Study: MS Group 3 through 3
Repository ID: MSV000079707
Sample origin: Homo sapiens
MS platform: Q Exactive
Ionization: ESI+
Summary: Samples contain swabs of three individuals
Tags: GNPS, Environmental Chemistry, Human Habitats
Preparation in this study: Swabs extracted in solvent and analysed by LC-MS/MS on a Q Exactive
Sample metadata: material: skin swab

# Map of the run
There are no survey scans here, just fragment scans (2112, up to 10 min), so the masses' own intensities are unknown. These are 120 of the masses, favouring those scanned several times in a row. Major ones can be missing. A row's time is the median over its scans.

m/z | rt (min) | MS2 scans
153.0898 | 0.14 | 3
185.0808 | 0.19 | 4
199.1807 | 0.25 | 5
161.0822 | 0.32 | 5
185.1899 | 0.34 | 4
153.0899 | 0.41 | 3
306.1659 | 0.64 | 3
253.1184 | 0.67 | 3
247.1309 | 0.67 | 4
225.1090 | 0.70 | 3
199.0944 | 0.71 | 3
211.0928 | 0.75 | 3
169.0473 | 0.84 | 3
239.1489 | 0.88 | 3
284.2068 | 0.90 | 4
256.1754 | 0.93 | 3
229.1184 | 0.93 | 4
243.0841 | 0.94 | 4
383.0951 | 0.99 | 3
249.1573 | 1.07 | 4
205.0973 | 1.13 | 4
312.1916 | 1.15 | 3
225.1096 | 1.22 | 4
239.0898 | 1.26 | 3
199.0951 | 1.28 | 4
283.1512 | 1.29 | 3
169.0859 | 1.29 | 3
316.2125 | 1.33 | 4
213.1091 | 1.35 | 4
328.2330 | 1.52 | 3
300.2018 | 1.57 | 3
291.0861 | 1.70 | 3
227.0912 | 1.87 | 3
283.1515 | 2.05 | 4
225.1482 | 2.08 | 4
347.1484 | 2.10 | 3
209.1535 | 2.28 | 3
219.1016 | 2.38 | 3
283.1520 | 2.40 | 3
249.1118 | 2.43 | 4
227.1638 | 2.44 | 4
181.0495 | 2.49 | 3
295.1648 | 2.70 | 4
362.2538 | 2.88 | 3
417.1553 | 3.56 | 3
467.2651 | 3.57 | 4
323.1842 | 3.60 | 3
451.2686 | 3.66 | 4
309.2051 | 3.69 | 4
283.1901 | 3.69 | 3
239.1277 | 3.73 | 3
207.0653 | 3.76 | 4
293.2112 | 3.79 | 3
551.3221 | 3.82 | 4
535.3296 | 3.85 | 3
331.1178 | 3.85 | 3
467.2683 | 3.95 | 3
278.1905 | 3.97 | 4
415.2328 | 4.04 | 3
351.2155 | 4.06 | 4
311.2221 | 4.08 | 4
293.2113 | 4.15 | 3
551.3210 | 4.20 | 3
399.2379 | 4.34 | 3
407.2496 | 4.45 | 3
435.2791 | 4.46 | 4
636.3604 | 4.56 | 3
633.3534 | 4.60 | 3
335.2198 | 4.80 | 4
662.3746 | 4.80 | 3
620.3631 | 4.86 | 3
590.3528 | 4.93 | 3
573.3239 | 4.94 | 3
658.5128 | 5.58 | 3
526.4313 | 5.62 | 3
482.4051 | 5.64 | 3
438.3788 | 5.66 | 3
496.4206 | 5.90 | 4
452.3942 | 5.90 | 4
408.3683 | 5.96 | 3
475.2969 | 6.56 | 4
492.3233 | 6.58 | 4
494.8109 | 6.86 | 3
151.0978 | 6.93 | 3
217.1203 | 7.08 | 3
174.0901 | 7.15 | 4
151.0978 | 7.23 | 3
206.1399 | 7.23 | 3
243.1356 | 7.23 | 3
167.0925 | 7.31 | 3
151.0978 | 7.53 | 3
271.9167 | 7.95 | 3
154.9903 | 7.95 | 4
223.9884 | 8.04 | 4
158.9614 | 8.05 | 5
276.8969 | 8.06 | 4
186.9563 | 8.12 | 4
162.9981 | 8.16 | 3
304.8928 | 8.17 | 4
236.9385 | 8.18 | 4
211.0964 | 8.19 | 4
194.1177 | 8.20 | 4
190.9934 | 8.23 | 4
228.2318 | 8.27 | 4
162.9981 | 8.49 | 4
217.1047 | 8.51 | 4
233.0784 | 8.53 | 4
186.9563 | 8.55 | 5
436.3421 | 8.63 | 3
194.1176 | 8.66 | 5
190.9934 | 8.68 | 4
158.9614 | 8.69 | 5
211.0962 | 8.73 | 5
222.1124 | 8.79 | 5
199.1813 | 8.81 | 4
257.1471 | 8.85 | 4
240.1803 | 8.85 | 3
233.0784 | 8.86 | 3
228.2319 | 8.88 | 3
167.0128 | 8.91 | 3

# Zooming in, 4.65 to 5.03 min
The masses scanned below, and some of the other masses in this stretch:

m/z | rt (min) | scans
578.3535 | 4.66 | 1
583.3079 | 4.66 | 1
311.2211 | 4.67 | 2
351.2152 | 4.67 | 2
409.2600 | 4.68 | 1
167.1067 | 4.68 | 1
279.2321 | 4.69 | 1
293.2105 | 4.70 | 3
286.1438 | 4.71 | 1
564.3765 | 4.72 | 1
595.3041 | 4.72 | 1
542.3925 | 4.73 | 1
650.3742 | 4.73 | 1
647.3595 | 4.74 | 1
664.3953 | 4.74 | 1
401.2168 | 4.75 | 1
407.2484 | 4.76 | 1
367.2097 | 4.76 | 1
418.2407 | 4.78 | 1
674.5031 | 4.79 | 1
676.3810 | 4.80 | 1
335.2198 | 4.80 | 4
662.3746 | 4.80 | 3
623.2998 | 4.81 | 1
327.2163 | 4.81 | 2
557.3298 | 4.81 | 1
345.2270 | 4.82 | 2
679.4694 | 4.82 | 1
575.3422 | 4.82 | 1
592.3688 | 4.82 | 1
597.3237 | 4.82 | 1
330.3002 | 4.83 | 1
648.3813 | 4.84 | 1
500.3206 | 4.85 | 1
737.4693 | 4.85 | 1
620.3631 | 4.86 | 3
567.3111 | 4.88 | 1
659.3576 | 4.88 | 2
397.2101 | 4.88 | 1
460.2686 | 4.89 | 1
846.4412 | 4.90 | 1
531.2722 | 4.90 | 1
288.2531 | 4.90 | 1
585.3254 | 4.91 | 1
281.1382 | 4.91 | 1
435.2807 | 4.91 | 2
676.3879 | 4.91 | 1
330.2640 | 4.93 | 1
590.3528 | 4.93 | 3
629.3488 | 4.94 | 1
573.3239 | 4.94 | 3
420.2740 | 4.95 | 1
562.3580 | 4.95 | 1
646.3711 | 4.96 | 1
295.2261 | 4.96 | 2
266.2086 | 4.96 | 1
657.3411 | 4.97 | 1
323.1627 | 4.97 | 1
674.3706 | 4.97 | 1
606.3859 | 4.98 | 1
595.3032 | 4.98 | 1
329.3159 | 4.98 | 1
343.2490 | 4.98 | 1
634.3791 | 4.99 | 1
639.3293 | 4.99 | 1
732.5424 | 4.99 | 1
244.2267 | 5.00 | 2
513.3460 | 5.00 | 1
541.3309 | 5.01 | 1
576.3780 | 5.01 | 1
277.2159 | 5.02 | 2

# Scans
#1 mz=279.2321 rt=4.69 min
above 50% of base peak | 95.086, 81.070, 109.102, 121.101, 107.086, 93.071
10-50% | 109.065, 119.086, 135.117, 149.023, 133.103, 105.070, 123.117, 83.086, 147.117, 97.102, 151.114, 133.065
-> The ion is C18H31O2+. (p = 1.00).
Assigned peaks:
  81.070 C6H9+ (C12H22O2 lost)
  83.086 C6H11+ (C12H20O2 lost)
  95.086 C7H11+ (C11H20O2 lost)
  97.102 C7H13+ (C11H18O2 lost)
  105.070 C8H9+ (C10H22O2 lost)
  107.086 C8H11+ (C10H20O2 lost)
  109.065 C7H9O+ (C11H22O lost)
  109.102 C8H13+ (C10H18O2 lost)
  119.086 C9H11+ (C9H20O2 lost)
  121.101 C9H13+ (C9H18O2 lost)
  123.117 C9H15+ (C9H16O2 lost)
  133.065 C9H9O+
  135.117 C10H15+ (C8H16O2 lost)
  147.117 C11H15+ (C7H16O2 lost)

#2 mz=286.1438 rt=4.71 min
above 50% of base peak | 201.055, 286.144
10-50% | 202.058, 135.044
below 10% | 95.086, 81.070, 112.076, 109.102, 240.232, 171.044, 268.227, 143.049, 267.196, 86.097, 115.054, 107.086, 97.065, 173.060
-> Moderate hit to Piperine, O1COc2cc(C=CC=CC(=O)N3CCCCC3)ccc21; C17H19NO3 as [M+H]+. The formula is firmer than the structure.
Assigned peaks:
  86.097 C5H12N+
  112.076 C6H10NO+ (C11H10O2 lost)
  115.054 C9H7+ (C8H13NO3 lost)
  135.044 C8H7O2+ (C9H13NO lost)
  143.049 C10H7O+ (C7H13NO2 lost)
  171.044 C11H7O2+ (C6H13NO lost)
  173.060 C11H9O2+ (C6H11NO lost)
  201.055 C12H9O3+ (C5H11N lost)
  286.144 precursor

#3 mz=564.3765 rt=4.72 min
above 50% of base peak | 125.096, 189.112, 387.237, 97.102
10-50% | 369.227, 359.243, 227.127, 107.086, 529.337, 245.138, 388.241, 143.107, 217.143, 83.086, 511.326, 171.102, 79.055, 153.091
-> Likely formula C28H50O10 ([M+NH4]+, ion C28H54NO10+). (p = 0.96).
Assigned peaks:
  79.055 C6H7+
  83.086 C6H11+
  97.102 C7H13+
  107.086 C8H11+
  143.107 C8H15O2+
  153.091 C9H13O2+
  171.102 C9H15O3+
  189.112 C9H17O4+
  217.143 C11H21O4+
  227.127 C12H19O4+
  245.138 C12H21O5+
  359.243 C19H35O6+
  387.237 C20H35O7+ (C8H19NO3 lost)
  511.326 C28H47O8+ (2 H2O + NH3 lost)
  529.337 C28H49O9+ (H2O + NH3 lost)

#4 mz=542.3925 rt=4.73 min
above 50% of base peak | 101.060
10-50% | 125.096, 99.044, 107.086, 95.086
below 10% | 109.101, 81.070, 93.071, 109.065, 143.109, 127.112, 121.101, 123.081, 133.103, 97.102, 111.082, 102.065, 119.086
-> Low-mass fragments fit 121.101 C9H13+, 119.086 C9H11+, 109.101 C8H13+, 109.065 C7H9O+, 107.086 C8H11+, 101.060 C5H9O2+, 99.044 C5H7O2+, 97.102 C7H13+, 95.086 C7H11+, 81.070 C6H9+.

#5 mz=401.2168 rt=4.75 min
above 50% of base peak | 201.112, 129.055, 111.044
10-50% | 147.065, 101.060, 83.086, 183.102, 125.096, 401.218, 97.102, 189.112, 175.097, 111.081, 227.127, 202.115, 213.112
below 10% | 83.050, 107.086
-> The ion is C20H33O8+. (p = 0.91).
Assigned peaks:
  83.050 C5H7O+
  83.086 C6H11+
  97.102 C7H13+
  101.060 C5H9O2+
  107.086 C8H11+
  111.044 C6H7O2+
  111.081 C7H11O+
  129.055 C6H9O3+
  147.065 C6H11O4+
  175.097 C8H15O4+
  183.102 C10H15O3+
  189.112 C9H17O4+
  201.112 C10H17O4+
  213.112 C11H17O4+ (C9H16O4 lost)
  227.127 C12H19O4+ (C8H14O4 lost)
  401.218 precursor

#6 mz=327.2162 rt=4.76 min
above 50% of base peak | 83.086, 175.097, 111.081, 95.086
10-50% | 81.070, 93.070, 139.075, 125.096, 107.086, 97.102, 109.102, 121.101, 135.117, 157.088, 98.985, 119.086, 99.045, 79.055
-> The ion is C18H31O5+. Another ion of the same compound would help confirm this. (p = 0.96).
Assigned peaks:
  79.055 C6H7+
  81.070 C6H9+
  83.086 C6H11+
  93.070 C7H9+
  95.086 C7H11+
  97.102 C7H13+
  99.045 C5H7O2+
  107.086 C8H11+
  109.102 C8H13+
  111.081 C7H11O+
  119.086 C9H11+
  121.101 C9H13+
  135.117 C10H15+ (C8H16O5 lost)
  139.075 C8H11O2+ (C10H20O3 lost)
  175.097 C8H15O4+ (C10H16O lost)

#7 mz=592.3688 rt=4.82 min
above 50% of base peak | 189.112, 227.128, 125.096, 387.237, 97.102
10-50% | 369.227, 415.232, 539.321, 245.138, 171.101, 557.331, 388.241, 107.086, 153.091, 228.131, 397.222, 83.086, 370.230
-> Likely formula C29H50O11 ([M+NH4]+, ion C29H54NO11+). (p = 1.00).
Assigned peaks:
  83.086 C6H11+
  97.102 C7H13+
  107.086 C8H11+
  153.091 C9H13O2+
  171.101 C9H15O3+
  189.112 C9H17O4+
  227.128 C12H19O4+
  245.138 C12H21O5+
  369.227 C20H33O6+
  387.237 C20H35O7+
  415.232 C21H35O8+ (C8H19NO3 lost)
  539.321 C29H47O9+ (2 H2O + NH3 lost)
  557.331 C29H49O10+ (H2O + NH3 lost)

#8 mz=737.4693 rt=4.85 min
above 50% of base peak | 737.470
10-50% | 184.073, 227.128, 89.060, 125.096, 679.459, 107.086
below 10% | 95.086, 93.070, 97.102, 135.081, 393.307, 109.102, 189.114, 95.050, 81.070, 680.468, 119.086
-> Low-mass fragments fit 119.086 C9H11+, 109.102 C8H13+, 107.086 C8H11+, 97.102 C7H13+, 95.086 C7H11+, 95.050 C6H7O+, 93.070 C7H9+, 89.060 C4H9O2+, 81.070 C6H9+.

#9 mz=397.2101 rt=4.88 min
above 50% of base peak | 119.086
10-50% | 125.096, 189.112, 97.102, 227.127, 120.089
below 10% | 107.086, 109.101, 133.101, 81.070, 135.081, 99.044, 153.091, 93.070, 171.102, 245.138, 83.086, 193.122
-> Low-mass fragments fit 135.081 C9H11O+, 133.101 C10H13+, 119.086 C9H11+, 109.101 C8H13+, 107.086 C8H11+, 99.044 C5H7O2+, 97.102 C7H13+, 93.070 C7H9+, 81.070 C6H9+.

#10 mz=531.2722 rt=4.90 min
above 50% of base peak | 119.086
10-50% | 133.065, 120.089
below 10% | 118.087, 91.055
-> Low-mass fragments fit 119.086 C9H11+, 118.087 C5H12NO2+.

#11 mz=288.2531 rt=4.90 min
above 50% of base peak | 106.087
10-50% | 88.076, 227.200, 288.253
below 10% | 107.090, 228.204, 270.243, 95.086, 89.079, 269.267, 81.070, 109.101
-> Lauryl diethanolamide, CCCCCCCCCCCC(=O)N(CCO)CCO or a close isomer (C16H33NO3, [M+H]+). (p = 0.99).
Candidates for C16H33NO3 [M+H]+, with the chance of each:
  Lauryl diethanolamide, CCCCCCCCCCCC(=O)N(CCO)CCO 0.16
  other 0.84
Assigned peaks:
  88.076 C4H10NO+
  106.087 C4H12NO2+ (C12H22O lost)
  227.200 C14H27O2+ (C2H7NO lost)
  288.253 precursor

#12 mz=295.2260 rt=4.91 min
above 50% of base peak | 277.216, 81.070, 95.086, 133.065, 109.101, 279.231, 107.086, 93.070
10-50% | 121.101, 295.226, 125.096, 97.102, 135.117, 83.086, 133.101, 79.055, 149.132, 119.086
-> The ion is C18H31O3+. (p = 1.00).
Assigned peaks:
  79.055 C6H7+
  81.070 C6H9+
  83.086 C6H11+
  93.070 C7H9+
  95.086 C7H11+
  97.102 C7H13+ (C11H18O3 lost)
  107.086 C8H11+ (C10H20O3 lost)
  109.101 C8H13+ (C10H18O3 lost)
  119.086 C9H11+ (C9H20O3 lost)
  121.101 C9H13+ (C9H18O3 lost)
  133.065 C9H9O+
  133.101 C10H13+ (C8H18O3 lost)
  135.117 C10H15+ (C8H16O3 lost)
  149.132 C11H17+ (C7H14O3 lost)
  277.216 C18H29O2+ (H2O lost)
  295.226 precursor

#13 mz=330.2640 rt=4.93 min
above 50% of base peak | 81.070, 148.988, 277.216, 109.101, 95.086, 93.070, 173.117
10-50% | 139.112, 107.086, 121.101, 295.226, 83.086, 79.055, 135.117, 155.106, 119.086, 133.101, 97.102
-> Likely formula C18H32O4 ([M+NH4]+, ion C18H36NO4+). (p = 0.95).
Assigned peaks:
  79.055 C6H7+
  81.070 C6H9+
  83.086 C6H11+
  93.070 C7H9+
  95.086 C7H11+
  97.102 C7H13+
  107.086 C8H11+
  109.101 C8H13+
  119.086 C9H11+
  121.101 C9H13+
  133.101 C10H13+
  135.117 C10H15+
  139.112 C9H15O+ (C9H21NO3 lost)
  155.106 C9H15O2+ (C9H21NO2 lost)
  173.117 C9H17O3+ (C9H19NO lost)
  277.216 C18H29O2+ (2 H2O + NH3 lost)
  295.226 C18H31O3+ (H2O + NH3 lost)

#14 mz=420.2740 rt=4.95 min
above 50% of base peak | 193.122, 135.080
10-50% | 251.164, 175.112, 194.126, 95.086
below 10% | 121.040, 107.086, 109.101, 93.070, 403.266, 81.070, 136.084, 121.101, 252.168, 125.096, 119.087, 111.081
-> [M+NH4]+ of C24H34O5; a weak lead is CC(O)COc1ccc(C(C)(C)c2ccc(OCC(C)OCC(C)O)cc2)cc1 or something close to it. (p = 0.51). Class: Benzene and substituted derivatives.
Candidates for C24H34O5 [M+NH4]+, with the chance of each:
  CC(O)COc1ccc(C(C)(C)c2ccc(OCC(C)OCC(C)O)cc2)cc1 0.39
  other 0.61
Assigned peaks:
  81.070 C6H9+
  93.070 C7H9+
  95.086 C7H11+
  107.086 C8H11+
  109.101 C8H13+
  111.081 C7H11O+
  121.101 C9H13+
  135.080 C9H11O+
  175.112 C12H15O+
  193.122 C12H17O2+
  251.164 C15H23O3+ (C9H15NO2 lost)

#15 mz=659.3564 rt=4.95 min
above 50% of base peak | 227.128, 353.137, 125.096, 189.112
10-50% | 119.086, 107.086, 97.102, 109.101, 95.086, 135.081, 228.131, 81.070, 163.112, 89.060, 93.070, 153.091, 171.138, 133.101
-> Low-mass fragments fit 133.101 C10H13+, 119.086 C9H11+, 109.101 C8H13+, 107.086 C8H11+, 97.102 C7H13+, 95.086 C7H11+, 93.070 C7H9+, 89.060 C4H9O2+, 81.070 C6H9+.

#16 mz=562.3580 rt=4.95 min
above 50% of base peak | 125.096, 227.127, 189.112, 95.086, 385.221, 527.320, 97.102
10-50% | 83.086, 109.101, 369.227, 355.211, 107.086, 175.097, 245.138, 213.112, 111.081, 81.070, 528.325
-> Tentative composition C28H52NO10+.
Assigned peaks:
  81.070 C6H9+
  83.086 C6H11+
  95.086 C7H11+
  97.102 C7H13+
  107.086 C8H11+
  109.101 C8H13+
  111.081 C7H11O+
  175.097 C8H15O4+
  189.112 C9H17O4+
  213.112 C11H17O4+
  227.127 C12H19O4+
  245.138 C12H21O5+
  355.211 C19H31O6+
  369.227 C20H33O6+ (C8H19NO4 lost)
  385.221 C20H33O7+ (C8H19NO3 lost)
  527.320 C28H47O9+ (H2O + NH3 lost)

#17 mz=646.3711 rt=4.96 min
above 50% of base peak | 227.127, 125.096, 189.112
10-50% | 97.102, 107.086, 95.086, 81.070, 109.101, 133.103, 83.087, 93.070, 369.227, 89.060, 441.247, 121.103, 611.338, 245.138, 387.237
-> Low-mass fragments fit 109.101 C8H13+, 107.086 C8H11+, 97.102 C7H13+, 95.086 C7H11+, 93.070 C7H9+, 89.060 C4H9O2+, 81.070 C6H9+.

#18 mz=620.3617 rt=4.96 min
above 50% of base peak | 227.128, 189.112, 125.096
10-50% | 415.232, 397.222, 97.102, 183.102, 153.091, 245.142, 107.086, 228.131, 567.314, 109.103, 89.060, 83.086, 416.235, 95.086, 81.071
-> Tentative composition C30H54NO12+. (p = 0.85).
Assigned peaks:
  81.071 C6H9+
  83.086 C6H11+
  89.060 C4H9O2+
  95.086 C7H11+
  97.102 C7H13+
  107.086 C8H11+
  153.091 C9H13O2+
  183.102 C10H15O3+
  189.112 C9H17O4+
  227.128 C12H19O4+
  245.142 C15H19NO2+•
  397.222 C21H33O7+
  415.232 C21H35O8+

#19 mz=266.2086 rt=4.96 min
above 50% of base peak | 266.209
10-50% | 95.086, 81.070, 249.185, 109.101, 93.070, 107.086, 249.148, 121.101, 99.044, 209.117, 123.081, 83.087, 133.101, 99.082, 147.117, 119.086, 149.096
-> [M+Na]+ of C14H29NO2; a weak lead is N-lauroylethanolamine, CCCCCCCCCCCC(=O)NCCO or something close to it. Another ion of the same compound would help confirm this. (p = 0.60).
Assigned peaks:
  81.070 C6H9+
  93.070 C7H9+
  95.086 C7H11+
  99.044 C5H7O2+
  107.086 C8H11+
  109.101 C8H13+
  119.086 C9H11+
  121.101 C9H13+
  133.101 C10H13+
  147.117 C11H15+
  266.209 precursor

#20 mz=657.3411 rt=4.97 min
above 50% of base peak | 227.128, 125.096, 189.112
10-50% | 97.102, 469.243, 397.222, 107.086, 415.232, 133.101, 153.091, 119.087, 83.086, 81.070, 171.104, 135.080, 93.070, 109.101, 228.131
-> Low-mass fragments fit 133.101 C10H13+, 109.101 C8H13+, 107.086 C8H11+, 97.102 C7H13+, 93.070 C7H9+, 83.086 C6H11+, 81.070 C6H9+.

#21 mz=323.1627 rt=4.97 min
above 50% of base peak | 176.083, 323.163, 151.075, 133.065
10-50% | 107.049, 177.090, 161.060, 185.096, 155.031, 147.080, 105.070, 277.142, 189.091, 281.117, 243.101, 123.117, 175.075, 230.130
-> Candidate ion formulas, none certain: C21H23O3+ 0.25. Precursor loses C3H6 to 281.117. Low-mass fragments fit 123.117 C9H15+, 107.049 C7H7O+, 105.070 C8H9+.

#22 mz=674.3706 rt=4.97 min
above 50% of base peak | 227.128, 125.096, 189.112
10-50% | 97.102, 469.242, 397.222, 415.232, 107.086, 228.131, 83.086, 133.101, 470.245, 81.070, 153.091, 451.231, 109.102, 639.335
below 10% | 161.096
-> Tentative composition C31H57NNaO13+. Another ion of the same compound would help confirm this. (p = 0.70).
Assigned peaks:
  81.070 C6H9+
  83.086 C6H11+
  97.102 C7H13+
  107.086 C8H11+
  109.102 C8H13+
  133.101 C10H13+
  153.091 C9H13O2+
  161.096 C11H13O+
  189.112 C9H17O4+
  227.128 C12H19O4+
  451.231 C22H36NaO8+
  469.242 C22H38NaO9+

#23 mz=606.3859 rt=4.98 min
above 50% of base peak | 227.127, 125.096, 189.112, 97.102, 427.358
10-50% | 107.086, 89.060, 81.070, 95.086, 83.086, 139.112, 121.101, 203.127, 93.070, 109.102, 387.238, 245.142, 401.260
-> Tentative composition C30H56NO11+. (p = 0.88).
Assigned peaks:
  81.070 C6H9+
  83.086 C6H11+
  89.060 C4H9O2+
  93.070 C7H9+
  95.086 C7H11+
  97.102 C7H13+
  107.086 C8H11+
  109.102 C8H13+
  121.101 C9H13+
  139.112 C9H15O+
  189.112 C9H17O4+
  203.127 C10H19O4+
  227.127 C12H19O4+
  245.142 C15H19NO2+•
  387.238 C20H35O7+
  427.358 C29H47O2+

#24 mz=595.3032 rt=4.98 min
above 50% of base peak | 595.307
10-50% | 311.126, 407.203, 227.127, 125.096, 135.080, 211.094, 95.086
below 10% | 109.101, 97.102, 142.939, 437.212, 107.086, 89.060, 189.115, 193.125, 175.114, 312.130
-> Low-mass fragments fit 109.101 C8H13+, 107.086 C8H11+, 97.102 C7H13+, 95.086 C7H11+, 89.060 C4H9O2+.

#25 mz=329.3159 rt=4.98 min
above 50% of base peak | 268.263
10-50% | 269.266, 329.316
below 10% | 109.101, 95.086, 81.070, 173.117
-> Likely N,N-dimethyl-3-(tetradecanoylamino)propan-1-amine oxide, CCCCCCCCCCCCCC(=O)NCCC[N+](C)(C)[O-] or a close isomer (C19H40N2O2, [M+H]+). (p = 0.72).
Assigned peaks:
  268.263 C17H34NO+ (C2H7NO lost)
  329.316 precursor

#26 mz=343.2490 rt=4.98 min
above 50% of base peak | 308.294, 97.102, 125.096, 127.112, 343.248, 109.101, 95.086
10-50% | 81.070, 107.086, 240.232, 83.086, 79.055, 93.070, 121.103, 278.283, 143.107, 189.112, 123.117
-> The ion is C19H35O5+. (p = 0.98).
Assigned peaks:
  79.055 C6H7+
  81.070 C6H9+
  83.086 C6H11+
  93.070 C7H9+
  95.086 C7H11+
  97.102 C7H13+
  107.086 C8H11+
  109.101 C8H13+
  123.117 C9H15+
  127.112 C8H15O+
  143.107 C8H15O2+
  189.112 C9H17O4+ (C10H18O lost)
  343.248 precursor

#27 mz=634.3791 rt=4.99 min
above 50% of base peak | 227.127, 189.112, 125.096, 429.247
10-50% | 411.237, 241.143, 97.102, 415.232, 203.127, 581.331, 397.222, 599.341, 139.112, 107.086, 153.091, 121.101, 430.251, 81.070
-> Tentative composition C31H56NO12+.
Assigned peaks:
  81.070 C6H9+
  97.102 C7H13+
  107.086 C8H11+
  121.101 C9H13+
  139.112 C9H15O+
  153.091 C9H13O2+
  189.112 C9H17O4+
  203.127 C10H19O4+
  227.127 C12H19O4+
  241.143 C13H21O4+
  397.222 C21H33O7+
  411.237 C22H35O7+
  415.232 C21H35O8+
  429.247 C22H37O8+
  581.331 C31H49O10+ (2 H2O + NH3 lost)
  599.341 C31H51O11+ (H2O + NH3 lost)

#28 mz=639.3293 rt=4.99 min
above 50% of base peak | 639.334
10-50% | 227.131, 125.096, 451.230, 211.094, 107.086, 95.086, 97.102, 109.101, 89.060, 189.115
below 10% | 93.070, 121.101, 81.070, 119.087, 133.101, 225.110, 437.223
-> Low-mass fragments fit 133.101 C10H13+, 121.101 C9H13+, 109.101 C8H13+, 107.086 C8H11+, 97.102 C7H13+, 95.086 C7H11+, 93.070 C7H9+, 89.060 C4H9O2+, 81.070 C6H9+.

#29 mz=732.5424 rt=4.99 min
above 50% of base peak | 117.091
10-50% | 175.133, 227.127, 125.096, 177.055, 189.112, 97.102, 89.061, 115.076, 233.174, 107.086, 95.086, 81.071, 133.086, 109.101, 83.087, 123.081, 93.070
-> [M+NH4]+ of C36H74O13; best candidate, uncertain: PPG (12), CC(O)COC(C)COC(C)COC(C)COC(C)COC(C)COC(C)COC(C)COC(C)COC(C)COC(C)COC(C)CO. This scan alone may not settle the call. (p = 0.58).
Candidates for C36H74O13 [M+NH4]+, with the chance of each:
  PPG (12), CC(O)COC(C)COC(C)COC(C)COC(C)COC(C)COC(C)COC(C)COC(C)COC(C)COC(C)COC(C)CO 0.58
  OCCCOCCCOCCCOCCCOCCCOCCCOCCCOCCCOCCCOCCCOCCCOCCCO 0.04
  other 0.38
Assigned peaks:
  93.070 C7H9+
  95.086 C7H11+
  97.102 C7H13+
  107.086 C8H11+
  109.101 C8H13+
  115.076 C6H11O2+
  117.091 C6H13O2+
  133.086 C6H13O3+
  175.133 C9H19O3+
  177.055 C10H9O3+
  189.112 C9H17O4+
  227.127 C12H19O4+
  233.174 C12H25O4+

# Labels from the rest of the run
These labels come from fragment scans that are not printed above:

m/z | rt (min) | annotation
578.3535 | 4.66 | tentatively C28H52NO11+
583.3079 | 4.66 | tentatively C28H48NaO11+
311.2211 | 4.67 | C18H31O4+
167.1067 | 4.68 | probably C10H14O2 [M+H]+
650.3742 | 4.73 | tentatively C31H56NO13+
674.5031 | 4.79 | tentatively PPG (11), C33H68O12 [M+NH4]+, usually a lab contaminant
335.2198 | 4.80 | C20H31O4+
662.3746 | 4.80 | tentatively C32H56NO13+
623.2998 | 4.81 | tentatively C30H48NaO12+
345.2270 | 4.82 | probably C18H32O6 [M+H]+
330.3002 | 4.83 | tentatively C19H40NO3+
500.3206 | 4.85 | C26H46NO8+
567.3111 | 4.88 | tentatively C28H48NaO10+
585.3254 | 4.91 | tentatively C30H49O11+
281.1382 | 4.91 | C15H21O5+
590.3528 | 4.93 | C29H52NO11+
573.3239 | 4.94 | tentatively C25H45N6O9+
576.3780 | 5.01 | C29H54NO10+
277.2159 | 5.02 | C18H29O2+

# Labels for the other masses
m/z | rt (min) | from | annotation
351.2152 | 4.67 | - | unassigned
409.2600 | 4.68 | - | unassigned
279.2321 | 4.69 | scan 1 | C18H31O2+
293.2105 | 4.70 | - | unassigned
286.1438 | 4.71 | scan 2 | tentatively Piperine or an isomer, C17H19NO3 [M+H]+
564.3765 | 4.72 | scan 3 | probably C28H50O10 [M+NH4]+
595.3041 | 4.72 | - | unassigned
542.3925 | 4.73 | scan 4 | unassigned
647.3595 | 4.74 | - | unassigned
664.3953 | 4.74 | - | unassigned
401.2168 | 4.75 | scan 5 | C20H33O8+
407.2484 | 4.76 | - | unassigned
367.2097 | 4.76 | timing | probably [M+Na]+ of the molecule that gives 345.2270 (C18H32O6)
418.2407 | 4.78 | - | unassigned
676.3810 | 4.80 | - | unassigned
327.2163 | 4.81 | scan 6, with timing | probably [M+H-H2O]+ of the molecule that gives 345.2270 (C18H32O6)
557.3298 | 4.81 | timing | probably [M+H-H2O]+ of the molecule that gives 592.3688 (C29H50O11)
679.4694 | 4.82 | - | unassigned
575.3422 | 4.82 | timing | probably [M+H]+ of the molecule that gives 592.3688 (C29H50O11)
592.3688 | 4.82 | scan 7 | probably C29H50O11 [M+NH4]+
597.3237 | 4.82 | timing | probably [M+Na]+ of the molecule that gives 592.3688 (C29H50O11)
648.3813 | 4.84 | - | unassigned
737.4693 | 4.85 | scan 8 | unassigned
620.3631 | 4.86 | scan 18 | tentatively C30H54NO12+
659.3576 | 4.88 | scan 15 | unassigned
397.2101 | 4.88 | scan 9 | unassigned
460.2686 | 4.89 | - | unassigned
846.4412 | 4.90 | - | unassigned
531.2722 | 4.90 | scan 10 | unassigned
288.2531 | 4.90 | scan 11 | Lauryl diethanolamide or an isomer, C16H33NO3 [M+H]+, usually a lab contaminant
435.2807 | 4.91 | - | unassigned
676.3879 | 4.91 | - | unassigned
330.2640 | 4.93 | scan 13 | probably C18H32O4 [M+NH4]+
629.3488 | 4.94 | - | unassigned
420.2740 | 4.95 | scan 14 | tentatively CC(O)COc1ccc(C(C)(C)c2ccc(OCC(C)OCC(C)O)cc2)cc1 or an isomer, C24H34O5 [M+NH4]+, usually a lab contaminant
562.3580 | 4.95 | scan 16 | tentatively C28H52NO10+
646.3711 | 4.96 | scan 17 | unassigned
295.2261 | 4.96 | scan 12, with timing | probably [M+H-H2O]+ of the molecule that gives 330.2640 (C18H32O4)
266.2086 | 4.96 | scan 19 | tentatively N-lauroylethanolamine or an isomer, C14H29NO2 [M+Na]+
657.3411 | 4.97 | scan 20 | unassigned
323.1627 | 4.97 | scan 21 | unassigned
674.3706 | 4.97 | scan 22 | tentatively C31H57NNaO13+
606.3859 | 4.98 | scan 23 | tentatively C30H56NO11+
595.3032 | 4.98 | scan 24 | unassigned
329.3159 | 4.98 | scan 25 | likely N,N-dimethyl-3-(tetradecanoylamino)propan-1-amine oxide or an isomer, C19H40N2O2 [M+H]+, usually a lab contaminant
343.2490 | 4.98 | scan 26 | C19H35O5+
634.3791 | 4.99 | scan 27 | tentatively C31H56NO12+
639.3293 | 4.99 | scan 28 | unassigned
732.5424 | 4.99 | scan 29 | tentatively PPG (12), C36H74O13 [M+NH4]+, usually a lab contaminant
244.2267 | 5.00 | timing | probably [M+H]+ of the molecule that gives 266.2086 (tentatively N-lauroylethanolamine or an isomer)
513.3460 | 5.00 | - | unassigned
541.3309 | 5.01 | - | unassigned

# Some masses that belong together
- At 4.82 min, 3 masses probably come from one molecule, C18H32O6: 345.2270 [M+H]+, 367.2097 [M+Na]+ and 327.2163 [M+H-H2O]+.
- At 4.82 min, 4 masses probably come from one molecule, C29H50O11: 592.3688 [M+NH4]+, 575.3422 [M+H]+, 597.3237 [M+Na]+ and 557.3298 [M+H-H2O]+.
- At 4.93 min, 2 masses probably come from one molecule, C18H32O4: 330.2640 [M+NH4]+ and 295.2261 [M+H-H2O]+.
- At 4.96 min, 2 masses probably come from one molecule, tentatively N-lauroylethanolamine or an isomer (C14H29NO2): 266.2086 [M+Na]+ and 244.2267 [M+H]+.